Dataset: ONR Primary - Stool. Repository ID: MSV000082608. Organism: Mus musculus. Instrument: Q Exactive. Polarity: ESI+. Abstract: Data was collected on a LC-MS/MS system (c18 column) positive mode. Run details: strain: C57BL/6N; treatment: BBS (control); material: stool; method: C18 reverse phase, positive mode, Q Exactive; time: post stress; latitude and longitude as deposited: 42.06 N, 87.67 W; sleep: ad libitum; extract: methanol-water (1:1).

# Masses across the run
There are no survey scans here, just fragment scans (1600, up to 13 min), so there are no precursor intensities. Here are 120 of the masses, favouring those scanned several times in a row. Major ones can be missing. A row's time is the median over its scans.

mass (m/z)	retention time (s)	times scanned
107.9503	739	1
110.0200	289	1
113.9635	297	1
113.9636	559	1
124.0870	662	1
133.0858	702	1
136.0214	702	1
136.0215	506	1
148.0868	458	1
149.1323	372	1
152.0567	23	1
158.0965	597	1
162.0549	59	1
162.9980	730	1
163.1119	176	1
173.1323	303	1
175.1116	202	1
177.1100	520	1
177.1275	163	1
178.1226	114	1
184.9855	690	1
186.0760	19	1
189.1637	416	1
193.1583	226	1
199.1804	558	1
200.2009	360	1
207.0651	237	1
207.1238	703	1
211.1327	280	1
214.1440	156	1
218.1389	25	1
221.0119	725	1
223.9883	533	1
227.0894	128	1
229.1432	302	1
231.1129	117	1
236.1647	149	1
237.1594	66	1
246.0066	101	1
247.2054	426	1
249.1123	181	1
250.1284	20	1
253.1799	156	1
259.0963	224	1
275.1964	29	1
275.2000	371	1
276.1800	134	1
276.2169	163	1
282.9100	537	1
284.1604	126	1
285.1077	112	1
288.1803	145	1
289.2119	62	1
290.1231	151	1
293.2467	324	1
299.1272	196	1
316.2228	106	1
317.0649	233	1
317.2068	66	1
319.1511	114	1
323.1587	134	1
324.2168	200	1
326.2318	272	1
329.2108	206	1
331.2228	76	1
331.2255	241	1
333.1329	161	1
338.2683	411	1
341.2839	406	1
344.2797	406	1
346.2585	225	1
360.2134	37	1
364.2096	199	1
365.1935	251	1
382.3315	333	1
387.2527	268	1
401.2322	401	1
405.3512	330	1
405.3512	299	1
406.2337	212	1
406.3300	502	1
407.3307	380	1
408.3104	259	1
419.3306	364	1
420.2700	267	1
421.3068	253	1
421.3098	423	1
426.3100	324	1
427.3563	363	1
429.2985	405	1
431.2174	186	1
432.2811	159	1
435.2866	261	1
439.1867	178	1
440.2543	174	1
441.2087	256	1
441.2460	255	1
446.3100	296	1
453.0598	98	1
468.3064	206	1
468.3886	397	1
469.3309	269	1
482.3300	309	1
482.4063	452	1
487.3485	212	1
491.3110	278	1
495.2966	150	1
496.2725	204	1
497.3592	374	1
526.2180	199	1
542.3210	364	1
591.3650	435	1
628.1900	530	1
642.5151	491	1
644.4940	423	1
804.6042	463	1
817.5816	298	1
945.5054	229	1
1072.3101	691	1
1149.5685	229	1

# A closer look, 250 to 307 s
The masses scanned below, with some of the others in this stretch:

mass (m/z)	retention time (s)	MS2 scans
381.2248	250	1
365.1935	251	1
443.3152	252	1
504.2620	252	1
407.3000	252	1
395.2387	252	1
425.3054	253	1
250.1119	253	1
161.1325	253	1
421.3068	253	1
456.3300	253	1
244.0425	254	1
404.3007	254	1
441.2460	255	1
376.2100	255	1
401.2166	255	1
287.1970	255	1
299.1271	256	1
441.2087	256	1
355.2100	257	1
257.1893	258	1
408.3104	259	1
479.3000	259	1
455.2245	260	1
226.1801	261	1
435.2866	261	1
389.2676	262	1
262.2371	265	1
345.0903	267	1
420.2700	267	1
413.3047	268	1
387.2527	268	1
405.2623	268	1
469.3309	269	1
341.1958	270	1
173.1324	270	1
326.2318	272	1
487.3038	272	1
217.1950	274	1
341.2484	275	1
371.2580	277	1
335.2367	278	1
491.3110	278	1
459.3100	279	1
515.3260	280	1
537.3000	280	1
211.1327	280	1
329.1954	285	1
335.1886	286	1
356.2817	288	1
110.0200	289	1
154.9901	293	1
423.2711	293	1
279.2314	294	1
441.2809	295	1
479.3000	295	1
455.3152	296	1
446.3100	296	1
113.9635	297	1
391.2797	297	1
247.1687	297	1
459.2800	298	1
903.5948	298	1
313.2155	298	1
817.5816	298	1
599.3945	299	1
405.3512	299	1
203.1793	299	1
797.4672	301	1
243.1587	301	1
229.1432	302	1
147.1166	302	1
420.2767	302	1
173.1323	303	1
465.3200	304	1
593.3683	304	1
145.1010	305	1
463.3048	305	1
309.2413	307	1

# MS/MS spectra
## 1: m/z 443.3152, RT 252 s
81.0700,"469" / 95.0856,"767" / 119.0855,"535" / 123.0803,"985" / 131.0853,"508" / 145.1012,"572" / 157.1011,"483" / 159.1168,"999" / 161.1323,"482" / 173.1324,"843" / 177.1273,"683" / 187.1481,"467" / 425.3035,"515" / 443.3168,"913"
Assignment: By mass alone: 173.1324 C13H17+, 161.1323 C12H17+, 159.1168 C12H15+, 157.1011 C12H13+, 145.1012 C11H13+, 131.0853 C10H11+, 123.0803 C8H11O+, 119.0855 C9H11+, 95.0856 C7H11+, 81.0700 C6H9+.

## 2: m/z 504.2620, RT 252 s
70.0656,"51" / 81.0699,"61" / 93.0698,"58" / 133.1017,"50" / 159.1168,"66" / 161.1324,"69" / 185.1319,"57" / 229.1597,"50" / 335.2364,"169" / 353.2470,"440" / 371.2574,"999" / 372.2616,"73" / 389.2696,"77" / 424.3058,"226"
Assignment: Best ion formula, uncertain: C24H42NO8S+. Much of the strong signal is not assigned to this ion.

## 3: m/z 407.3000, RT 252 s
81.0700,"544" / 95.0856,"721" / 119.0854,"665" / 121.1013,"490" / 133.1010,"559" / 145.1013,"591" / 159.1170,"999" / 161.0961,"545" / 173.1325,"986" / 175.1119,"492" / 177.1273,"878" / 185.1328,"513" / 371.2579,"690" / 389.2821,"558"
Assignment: Likely formula C24H36O4 ([M+NH4]+, ion C24H40NO4+). What was isolated is the M+1 isotope of that ion.

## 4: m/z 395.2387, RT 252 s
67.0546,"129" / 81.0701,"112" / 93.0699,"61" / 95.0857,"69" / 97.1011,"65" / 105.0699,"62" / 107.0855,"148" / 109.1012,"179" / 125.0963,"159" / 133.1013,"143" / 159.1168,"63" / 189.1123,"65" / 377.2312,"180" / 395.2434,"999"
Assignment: By mass alone: 159.1168 C12H15+, 133.1013 C10H13+, 125.0963 C8H13O+, 109.1012 C8H13+, 107.0855 C8H11+, 105.0699 C8H9+, 97.1011 C7H13+, 95.0857 C7H11+, 93.0699 C7H9+, 81.0701 C6H9+, 67.0546 C5H7+.

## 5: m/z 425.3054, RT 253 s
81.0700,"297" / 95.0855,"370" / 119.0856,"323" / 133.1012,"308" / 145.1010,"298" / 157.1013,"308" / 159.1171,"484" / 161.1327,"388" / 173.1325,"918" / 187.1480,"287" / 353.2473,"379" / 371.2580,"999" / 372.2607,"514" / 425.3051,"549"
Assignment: By mass alone: 173.1325 C13H17+, 161.1327 C12H17+, 159.1171 C12H15+, 157.1013 C12H13+, 145.1010 C11H13+, 133.1012 C10H13+, 119.0856 C9H11+, 95.0855 C7H11+, 81.0700 C6H9+.

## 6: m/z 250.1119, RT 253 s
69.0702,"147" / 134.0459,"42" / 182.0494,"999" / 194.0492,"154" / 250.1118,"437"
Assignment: [M+H]+ of C11H15N5S; best candidate, uncertain: N-(3-methylbut-2-enyl)-2-methylsulfanyl-7H-purin-6-amine, CSc1nc(NCC=C(C)C)c2[nH]cnc2n1.
Ranked candidates for C11H15N5S [M+H]+: N-(3-methylbut-2-enyl)-2-methylsulfanyl-7H-purin-6-amine, CSc1nc(NCC=C(C)C)c2[nH]cnc2n1 (62%); none of these (38%)
Peaks: 250.1118 C11H16N5S+ (precursor); 194.0492 C7H8N5S+ (loss of C4H8); 182.0494 C6H8N5S+ (loss of C5H8); 134.0459 C5H4N5+ (loss of C6H12S); 69.0702 C5H9+ (loss of C6H7N5S)

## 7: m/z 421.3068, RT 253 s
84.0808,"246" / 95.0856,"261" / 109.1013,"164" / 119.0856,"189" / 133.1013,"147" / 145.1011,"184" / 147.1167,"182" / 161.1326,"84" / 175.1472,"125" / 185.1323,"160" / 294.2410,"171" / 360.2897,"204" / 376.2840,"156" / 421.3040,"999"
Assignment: Best ion formula, uncertain: C24H41N2O4+.
Peaks: 421.3040 C24H41N2O4+ (precursor); 376.2840 C23H38NO3+ (loss of CH3NO); 360.2897 C23H38NO2+ (loss of CH3NO2); 185.1323 C14H17+; 175.1472 C13H19+; 161.1326 C12H17+; 147.1167 C11H15+; 145.1011 C11H13+; 133.1013 C10H13+; 119.0856 C9H11+; 109.1013 C8H13+; 95.0856 C7H11+; 84.0808 C5H10N+

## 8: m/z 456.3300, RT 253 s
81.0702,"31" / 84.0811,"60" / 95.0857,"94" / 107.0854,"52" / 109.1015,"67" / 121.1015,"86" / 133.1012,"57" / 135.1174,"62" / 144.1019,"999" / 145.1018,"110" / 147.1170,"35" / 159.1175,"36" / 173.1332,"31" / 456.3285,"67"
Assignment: By mass alone: 145.1018 C11H13+, 144.1019 C7H14NO2+, 135.1174 C10H15+, 133.1012 C10H13+, 121.1015 C9H13+, 109.1015 C8H13+, 107.0854 C8H11+, 95.0857 C7H11+, 84.0811 C5H10N+. Tentative formulas, best first: C25H46NO6+ 0.22.

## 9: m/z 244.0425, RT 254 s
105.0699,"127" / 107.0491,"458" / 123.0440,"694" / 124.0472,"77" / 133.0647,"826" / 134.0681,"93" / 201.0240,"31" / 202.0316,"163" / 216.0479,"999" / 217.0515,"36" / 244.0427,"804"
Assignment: Best ion formula, uncertain: C13H10NO2S+.
Peaks: 244.0427 C13H10NO2S+ (precursor); 216.0479 C12H10NOS+ (loss of CO); 202.0316 C11H8NOS+ (loss of C2H2O); 123.0440 C7H7O2+ (loss of C6H3NS); 107.0491 C7H7O+ (loss of C6H3NOS)

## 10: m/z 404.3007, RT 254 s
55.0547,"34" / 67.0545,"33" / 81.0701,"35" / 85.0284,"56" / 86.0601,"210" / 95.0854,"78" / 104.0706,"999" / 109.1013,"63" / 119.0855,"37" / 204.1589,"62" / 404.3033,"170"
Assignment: Tentatively the lipid CAR 14:0;O2 (C21H41NO6, [M+H]+). This scan alone may not settle the call.
Peaks: 404.3033 C21H42NO6+ (precursor); 204.1589 C10H22NO3+; 109.1013 C8H13+; 104.0706 C4H10NO2+; 95.0854 C7H11+; 86.0601 C4H8NO+; 85.0284 C4H5O2+

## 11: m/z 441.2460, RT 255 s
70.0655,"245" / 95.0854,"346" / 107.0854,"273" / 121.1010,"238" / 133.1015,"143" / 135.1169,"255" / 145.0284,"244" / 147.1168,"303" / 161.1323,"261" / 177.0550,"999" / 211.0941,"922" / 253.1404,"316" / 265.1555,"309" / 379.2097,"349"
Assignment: By mass alone: 161.1323 C12H17+, 147.1168 C11H15+, 135.1169 C10H15+, 133.1015 C10H13+, 121.1010 C9H13+, 107.0854 C8H11+, 95.0854 C7H11+, 70.0655 C4H8N+. Possible markers: 70.0655 (proline immonium).

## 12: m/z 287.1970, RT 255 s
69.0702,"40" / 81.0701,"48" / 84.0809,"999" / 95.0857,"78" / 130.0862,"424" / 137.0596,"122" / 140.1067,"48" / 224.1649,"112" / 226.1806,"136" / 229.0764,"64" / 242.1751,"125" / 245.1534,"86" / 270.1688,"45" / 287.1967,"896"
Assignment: Likely formula C14H26N2O4 ([M+H]+, ion C14H27N2O4+). Class: Carboxylic acids and derivatives.
Peaks: 287.1967 C14H27N2O4+ (precursor); 270.1688 C14H24NO4+ (loss of NH3); 242.1751 C13H24NO3+ (loss of CH3NO); 226.1806 C13H24NO2+ (loss of CH3NO2); 224.1649 C13H22NO2+ (loss of CH5NO2); 140.1067 C8H14NO+ (loss of C6H13NO3); 137.0596 C8H9O2+; 130.0862 C6H12NO2+ (loss of C8H15NO2); 95.0857 C7H11+ (loss of C7H16N2O4); 84.0809 C5H10N+; 81.0701 C6H9+; 69.0702 C5H9+

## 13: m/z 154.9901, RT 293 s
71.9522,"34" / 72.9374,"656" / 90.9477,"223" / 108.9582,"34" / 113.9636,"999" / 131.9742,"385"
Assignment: Reads as inorganic or metal-containing ion.

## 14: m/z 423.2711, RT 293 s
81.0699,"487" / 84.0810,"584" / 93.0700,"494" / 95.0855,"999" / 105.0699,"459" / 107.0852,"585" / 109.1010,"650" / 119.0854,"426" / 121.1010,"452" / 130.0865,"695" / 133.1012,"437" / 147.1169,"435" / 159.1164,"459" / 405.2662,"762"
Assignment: By mass alone: 159.1164 C12H15+, 147.1169 C11H15+, 133.1012 C10H13+, 130.0865 C6H12NO2+, 121.1010 C9H13+, 119.0854 C9H11+, 109.1010 C8H13+, 107.0852 C8H11+, 105.0699 C8H9+, 95.0855 C7H11+, 93.0700 C7H9+, 84.0810 C5H10N+, 81.0699 C6H9+. Possible markers: 84.0810 (lysine or pipecolate immonium).

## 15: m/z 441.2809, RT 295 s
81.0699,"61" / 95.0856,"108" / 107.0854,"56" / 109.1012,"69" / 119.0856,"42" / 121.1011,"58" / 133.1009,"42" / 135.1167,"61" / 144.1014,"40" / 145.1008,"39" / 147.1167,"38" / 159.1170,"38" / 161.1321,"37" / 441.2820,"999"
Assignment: Tentatively the lipid LPC 12:0 (C20H42NO7P, [M+H]+). What was isolated is the M+1 isotope of that ion.

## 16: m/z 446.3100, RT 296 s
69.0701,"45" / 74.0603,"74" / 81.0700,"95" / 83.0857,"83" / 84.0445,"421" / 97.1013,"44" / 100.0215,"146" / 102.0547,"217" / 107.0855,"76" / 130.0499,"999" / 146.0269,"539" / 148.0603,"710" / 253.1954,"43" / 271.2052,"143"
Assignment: Likely formula C23H43NO7 ([M+H]+, ion C23H44NO7+). Class: Carboxylic acids and derivatives. This scan alone may not settle the call.
Ranked candidates for C23H43NO7 [M+H]+: CCCCCCCCC(O)C(O)CCCCCCCC(=O)NC(CCC(=O)O)C(=O)O (in silico) (5%); O=C(O)CCC(NC(=O)CC(O)CCCCCCCCCCCCCCCO)C(=O)O (in silico) (4%); CCCCCC(OC(=O)CCC(N)C(=O)O)C(O)CCCCCCCCCCC(=O)O (4%); none of these (87%)
Peaks: 148.0603 C5H10NO4+; 130.0499 C5H8NO3+; 107.0855 C8H11+; 102.0547 C4H8NO2+; 97.1013 C7H13+; 84.0445 C4H6NO+; 83.0857 C6H11+; 81.0700 C6H9+; 74.0603 C3H8NO+; 69.0701 C5H9+

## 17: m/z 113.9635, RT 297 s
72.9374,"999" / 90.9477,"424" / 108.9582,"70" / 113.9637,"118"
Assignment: Reads as iron adduct ion (FeC2H4NO+).

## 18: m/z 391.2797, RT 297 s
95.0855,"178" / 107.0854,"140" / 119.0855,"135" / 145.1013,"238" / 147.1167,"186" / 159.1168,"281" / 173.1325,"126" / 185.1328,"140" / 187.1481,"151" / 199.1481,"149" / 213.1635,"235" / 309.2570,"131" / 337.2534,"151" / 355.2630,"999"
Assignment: By mass alone: 173.1325 C13H17+, 159.1168 C12H15+, 147.1167 C11H15+, 145.1013 C11H13+, 119.0855 C9H11+, 107.0854 C8H11+, 95.0855 C7H11+.

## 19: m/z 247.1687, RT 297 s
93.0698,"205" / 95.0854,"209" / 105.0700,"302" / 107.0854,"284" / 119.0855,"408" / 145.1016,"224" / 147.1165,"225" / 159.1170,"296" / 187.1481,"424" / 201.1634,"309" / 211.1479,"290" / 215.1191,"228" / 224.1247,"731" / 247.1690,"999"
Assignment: Composition C16H23O2+; not identified further.
Peaks: 247.1690 C16H23O2+ (precursor); 211.1479 C16H19+ (loss of 2 H2O); 201.1634 C15H21+ (loss of CH2O2); 187.1481 C14H19+ (loss of C2H4O2); 159.1170 C12H15+ (loss of C4H8O2); 147.1165 C11H15+ (loss of C5H8O2); 145.1016 C11H13+ (loss of C5H10O2); 119.0855 C9H11+ (loss of C7H12O2); 107.0854 C8H11+ (loss of C8H12O2); 105.0700 C8H9+ (loss of C8H14O2); 95.0854 C7H11+ (loss of C9H12O2); 93.0698 C7H9+ (loss of C9H14O2)

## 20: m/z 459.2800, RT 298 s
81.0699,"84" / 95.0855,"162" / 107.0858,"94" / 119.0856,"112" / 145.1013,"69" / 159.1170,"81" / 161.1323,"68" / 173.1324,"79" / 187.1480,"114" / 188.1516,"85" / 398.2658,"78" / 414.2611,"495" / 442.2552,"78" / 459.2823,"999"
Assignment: Losses from the precursor: NH3 to 442.2552. By mass alone: 173.1324 C13H17+, 161.1323 C12H17+, 159.1170 C12H15+, 145.1013 C11H13+, 119.0856 C9H11+, 107.0858 C8H11+, 95.0855 C7H11+, 81.0699 C6H9+. Tentative formulas, best first: C21H39N4O7+ 0.32.

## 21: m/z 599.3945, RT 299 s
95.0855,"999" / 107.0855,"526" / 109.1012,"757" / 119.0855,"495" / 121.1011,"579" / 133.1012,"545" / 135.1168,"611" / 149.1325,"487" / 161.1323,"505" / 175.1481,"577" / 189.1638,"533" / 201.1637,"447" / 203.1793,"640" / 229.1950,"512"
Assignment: [M+H-2H2O]+ of C36H58O9; a weak lead is soyasapogenol B 3-O-beta-glucuronide, CC1(C)CC(O)C2(C)CCC3(C)C(=CCC4C5(C)CCC(OC6OC(C(=O)O)C(O)C(O)C6O)C(C)(CO)C5CCC43C)C2C1 or something close to it.
Ranked candidates for C36H58O9 [M+H-2H2O]+: soyasapogenol B 3-O-beta-glucuronide, CC1(C)CC(O)C2(C)CCC3(C)C(=CCC4C5(C)CCC(OC6OC(C(=O)O)C(O)C(O)C6O)C(C)(CO)C5CCC43C)C2C1 (24%); none of these (76%)
Peaks: 229.1950 C17H25+; 203.1793 C15H23+; 201.1637 C15H21+; 189.1638 C14H21+; 175.1481 C13H19+; 161.1323 C12H17+; 149.1325 C11H17+; 135.1168 C10H15+; 133.1012 C10H13+; 121.1011 C9H13+; 119.0855 C9H11+; 109.1012 C8H13+; 107.0855 C8H11+; 95.0855 C7H11+

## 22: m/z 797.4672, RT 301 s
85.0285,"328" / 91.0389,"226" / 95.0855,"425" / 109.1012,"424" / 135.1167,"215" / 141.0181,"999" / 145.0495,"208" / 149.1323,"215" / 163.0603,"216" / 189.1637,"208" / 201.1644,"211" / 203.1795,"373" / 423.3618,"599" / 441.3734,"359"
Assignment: [M+H]+ of C42H68O14; a weak lead is Soyasaponin III, CC1(C)CC(O)C2(C)CCC3(C)C(=CCC4C5(C)CCC(OC6OC(C(=O)O)C(O)C(O)C6OC6OC(CO)C(O)C(O)C6O)C(C)(CO)C5CCC43C)C2C1 or something close to it.
Ranked candidates for C42H68O14 [M+H]+: Soyasaponin III, CC1(C)CC(O)C2(C)CCC3(C)C(=CCC4C5(C)CCC(OC6OC(C(=O)O)C(O)C(O)C6OC6OC(CO)C(O)C(O)C6O)C(C)(CO)C5CCC43C)C2C1 (29%); none of these (71%)
Peaks: 441.3734 C30H49O2+; 423.3618 C30H47O+; 203.1795 C15H23+; 201.1644 C15H21+; 189.1637 C14H21+; 163.0603 C6H11O5+; 149.1323 C11H17+; 145.0495 C6H9O4+; 141.0181 C6H5O4+; 135.1167 C10H15+; 109.1012 C8H13+; 95.0855 C7H11+; 91.0389 C3H7O3+; 85.0285 C4H5O2+

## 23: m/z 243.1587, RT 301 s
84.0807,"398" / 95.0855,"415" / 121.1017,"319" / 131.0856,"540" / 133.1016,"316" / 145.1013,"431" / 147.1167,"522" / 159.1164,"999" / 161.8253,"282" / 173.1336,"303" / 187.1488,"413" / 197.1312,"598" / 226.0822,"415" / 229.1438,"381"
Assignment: By mass alone: 121.1017 C9H13+, 95.0855 C7H11+, 84.0807 C5H10N+. Possible markers: 84.0807 (lysine or pipecolate immonium).

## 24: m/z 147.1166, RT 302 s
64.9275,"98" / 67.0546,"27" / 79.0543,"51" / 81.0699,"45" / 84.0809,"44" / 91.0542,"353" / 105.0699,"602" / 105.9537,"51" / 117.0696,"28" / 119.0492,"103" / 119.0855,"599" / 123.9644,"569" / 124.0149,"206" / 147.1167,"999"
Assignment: Best ion formula, uncertain: C11H15+. May be an in-source fragment.
Peaks: 147.1167 C11H15+ (precursor); 119.0855 C9H11+ (loss of C2H4); 117.0696 C9H9+ (loss of C2H6); 105.0699 C8H9+ (loss of C3H6); 91.0542 C7H7+ (loss of C4H8); 81.0699 C6H9+ (loss of C5H6); 79.0543 C6H7+ (loss of C5H8); 67.0546 C5H7+ (loss of C6H8)

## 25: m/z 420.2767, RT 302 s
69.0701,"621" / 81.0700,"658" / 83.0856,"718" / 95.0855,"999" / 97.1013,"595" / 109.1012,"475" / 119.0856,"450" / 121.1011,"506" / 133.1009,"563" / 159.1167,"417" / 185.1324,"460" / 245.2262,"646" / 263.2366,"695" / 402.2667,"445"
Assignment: Likely formula C21H41NO5S ([M+H]+, ion C21H42NO5S+).
Peaks: 402.2667 C21H40NO4S+ (loss of H2O); 263.2366 C18H31O+; 245.2262 C18H29+; 185.1324 C14H17+; 159.1167 C12H15+; 133.1009 C10H13+; 121.1011 C9H13+; 119.0856 C9H11+; 109.1012 C8H13+; 97.1013 C7H13+; 95.0855 C7H11+; 83.0856 C6H11+; 81.0700 C6H9+; 69.0701 C5H9+

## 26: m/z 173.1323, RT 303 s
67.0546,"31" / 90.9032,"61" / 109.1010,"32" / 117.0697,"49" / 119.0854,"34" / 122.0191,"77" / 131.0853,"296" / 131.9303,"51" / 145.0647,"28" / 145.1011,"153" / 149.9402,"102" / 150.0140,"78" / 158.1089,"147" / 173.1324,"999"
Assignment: Composition C13H17+; not identified further.
Ranked candidates: 4,6,7-trimethyl-1,2,3,4-tetrahydronaphthalen-1-ol, Cc1cc2c(cc1C)C(O)CCC2C as [M+H-H2O]+ (10%); 2,2,4,7-tetramethyl-1,3-dihydroinden-1-ol, Cc1ccc(C)c2c1CC(C)(C)C2O as [M+H-H2O]+ (4%); 1,1,6-Trimethyl-1,2-dihydronaphthalene, Cc1ccc2c(c1)C=CCC2(C)C as [M+H]+ (3%); none of these (83%)
Peaks: 173.1324 C13H17+ (precursor); 158.1089 C12H14+•; 145.1011 C11H13+ (loss of C2H4); 131.0853 C10H11+ (loss of C3H6); 119.0854 C9H11+ (loss of C4H6); 117.0697 C9H9+ (loss of C4H8); 109.1010 C8H13+ (loss of C5H4); 67.0546 C5H7+ (loss of C8H10)

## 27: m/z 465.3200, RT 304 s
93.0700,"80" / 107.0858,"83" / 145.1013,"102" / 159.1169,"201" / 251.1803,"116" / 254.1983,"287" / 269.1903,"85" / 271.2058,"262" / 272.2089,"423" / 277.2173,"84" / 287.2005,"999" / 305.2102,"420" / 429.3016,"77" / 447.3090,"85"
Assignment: Composition C27H45O6+; not identified further. Class: Steroids and steroid derivatives.
Peaks: 447.3090 C27H43O5+ (loss of H2O); 429.3016 C27H41O4+ (loss of 2 H2O); 305.2102 C19H29O3+ (loss of C8H16O3); 287.2005 C19H27O2+ (loss of C8H18O4); 277.2173 C18H29O2+ (loss of C9H16O4); 271.2058 C19H27O+ (loss of C8H18O5); 251.1803 C19H23+; 159.1169 C12H15+; 145.1013 C11H13+; 107.0858 C8H11+; 93.0700 C7H9+

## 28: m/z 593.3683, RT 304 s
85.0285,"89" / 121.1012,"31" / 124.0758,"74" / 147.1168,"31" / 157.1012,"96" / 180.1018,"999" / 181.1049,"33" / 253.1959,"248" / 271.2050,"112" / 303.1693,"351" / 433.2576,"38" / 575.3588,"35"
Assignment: Composition C33H53O9+; not identified further. This scan alone may not settle the call. Much of the strong signal is not assigned to this ion.

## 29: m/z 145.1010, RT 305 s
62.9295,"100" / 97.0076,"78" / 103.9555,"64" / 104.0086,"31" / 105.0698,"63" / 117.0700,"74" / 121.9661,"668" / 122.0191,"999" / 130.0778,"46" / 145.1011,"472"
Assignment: Composition C11H13+; not identified further. This scan alone may not settle the call. Much of the strong signal is not assigned to this ion.

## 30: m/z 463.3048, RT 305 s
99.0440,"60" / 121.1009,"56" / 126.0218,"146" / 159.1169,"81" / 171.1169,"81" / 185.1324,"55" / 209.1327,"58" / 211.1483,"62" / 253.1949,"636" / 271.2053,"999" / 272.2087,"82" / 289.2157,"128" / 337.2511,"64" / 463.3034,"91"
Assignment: Likely formula C27H42O6 ([M+H]+, ion C27H43O6+).
Peaks: 463.3034 C27H43O6+ (precursor); 337.2511 C24H33O+; 289.2157 C19H29O2+ (loss of C8H14O4); 271.2053 C19H27O+ (loss of C8H16O5); 253.1949 C19H25+; 211.1483 C16H19+; 209.1327 C16H17+; 185.1324 C14H17+; 171.1169 C13H15+; 159.1169 C12H15+; 121.1009 C9H13+; 99.0440 C5H7O2+

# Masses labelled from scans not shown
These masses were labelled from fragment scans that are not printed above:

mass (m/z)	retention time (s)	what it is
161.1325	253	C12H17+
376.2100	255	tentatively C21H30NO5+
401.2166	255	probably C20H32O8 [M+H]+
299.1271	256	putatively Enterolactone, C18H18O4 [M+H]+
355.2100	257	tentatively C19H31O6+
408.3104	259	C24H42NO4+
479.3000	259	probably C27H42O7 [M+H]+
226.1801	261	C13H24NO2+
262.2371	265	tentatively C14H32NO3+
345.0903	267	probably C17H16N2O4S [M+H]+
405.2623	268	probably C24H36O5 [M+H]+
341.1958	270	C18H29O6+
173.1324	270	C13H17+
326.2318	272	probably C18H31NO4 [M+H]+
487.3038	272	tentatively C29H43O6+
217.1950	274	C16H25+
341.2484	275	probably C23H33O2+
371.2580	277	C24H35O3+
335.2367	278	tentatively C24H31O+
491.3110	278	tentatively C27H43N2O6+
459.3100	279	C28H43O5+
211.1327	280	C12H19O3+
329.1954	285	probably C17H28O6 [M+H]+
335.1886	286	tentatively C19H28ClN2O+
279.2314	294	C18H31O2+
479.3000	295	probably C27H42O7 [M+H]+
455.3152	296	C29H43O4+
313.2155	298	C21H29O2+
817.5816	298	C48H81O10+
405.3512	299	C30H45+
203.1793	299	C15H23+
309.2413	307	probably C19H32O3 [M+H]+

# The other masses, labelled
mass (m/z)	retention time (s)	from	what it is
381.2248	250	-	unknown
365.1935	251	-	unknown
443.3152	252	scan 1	unknown
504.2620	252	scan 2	tentatively C24H42NO8S+ (the spectrum may be mixed)
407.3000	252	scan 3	perhaps an isotope peak of C24H40NO4+
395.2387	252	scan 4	unknown
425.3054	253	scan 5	unknown
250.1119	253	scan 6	tentatively N-(3-methylbut-2-enyl)-2-methylsulfanyl-7H-purin-6-amine, C11H15N5S [M+H]+
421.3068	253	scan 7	tentatively C24H41N2O4+
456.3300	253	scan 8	unknown
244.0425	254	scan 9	tentatively C13H10NO2S+
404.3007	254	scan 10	tentatively CAR 14:0;O2, C21H41NO6 [M+H]+
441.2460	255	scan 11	unknown
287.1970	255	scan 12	probably C14H26N2O4 [M+H]+
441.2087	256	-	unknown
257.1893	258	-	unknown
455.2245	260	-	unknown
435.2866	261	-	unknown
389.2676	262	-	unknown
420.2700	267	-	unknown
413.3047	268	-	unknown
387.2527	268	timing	probably [M+H-H2O]+ of the molecule that gives 405.2623 (C24H36O5)
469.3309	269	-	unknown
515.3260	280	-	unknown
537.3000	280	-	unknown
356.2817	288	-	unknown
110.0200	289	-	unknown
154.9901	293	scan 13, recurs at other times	probably an inorganic or metal-containing ion (perhaps background, or a peak's tail)
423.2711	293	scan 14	unknown
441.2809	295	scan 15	perhaps an isotope peak of C20H43NO7P+
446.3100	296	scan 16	probably C23H43NO7 [M+H]+
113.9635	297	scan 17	probably an iron adduct ion
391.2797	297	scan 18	unknown
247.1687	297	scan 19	C16H23O2+
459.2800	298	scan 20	unknown
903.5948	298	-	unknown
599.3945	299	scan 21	tentatively soyasapogenol B 3-O-beta-glucuronide or an isomer, C36H58O9 [M+H-2H2O]+
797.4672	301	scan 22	tentatively Soyasaponin III or an isomer, C42H68O14 [M+H]+
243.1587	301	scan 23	unknown
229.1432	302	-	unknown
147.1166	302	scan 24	tentatively C11H15+
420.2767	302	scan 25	probably C21H41NO5S [M+H]+
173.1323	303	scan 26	C13H17+
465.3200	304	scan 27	C27H45O6+
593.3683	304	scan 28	probably C33H53O9+ (the spectrum may be mixed)
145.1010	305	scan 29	probably C11H13+ (the spectrum may be mixed)
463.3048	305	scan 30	probably C27H42O6 [M+H]+

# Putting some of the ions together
- At 268 s, 2 masses probably come from one molecule, C24H36O5: 405.2623 [M+H]+ and 387.2527 [M+H-H2O]+.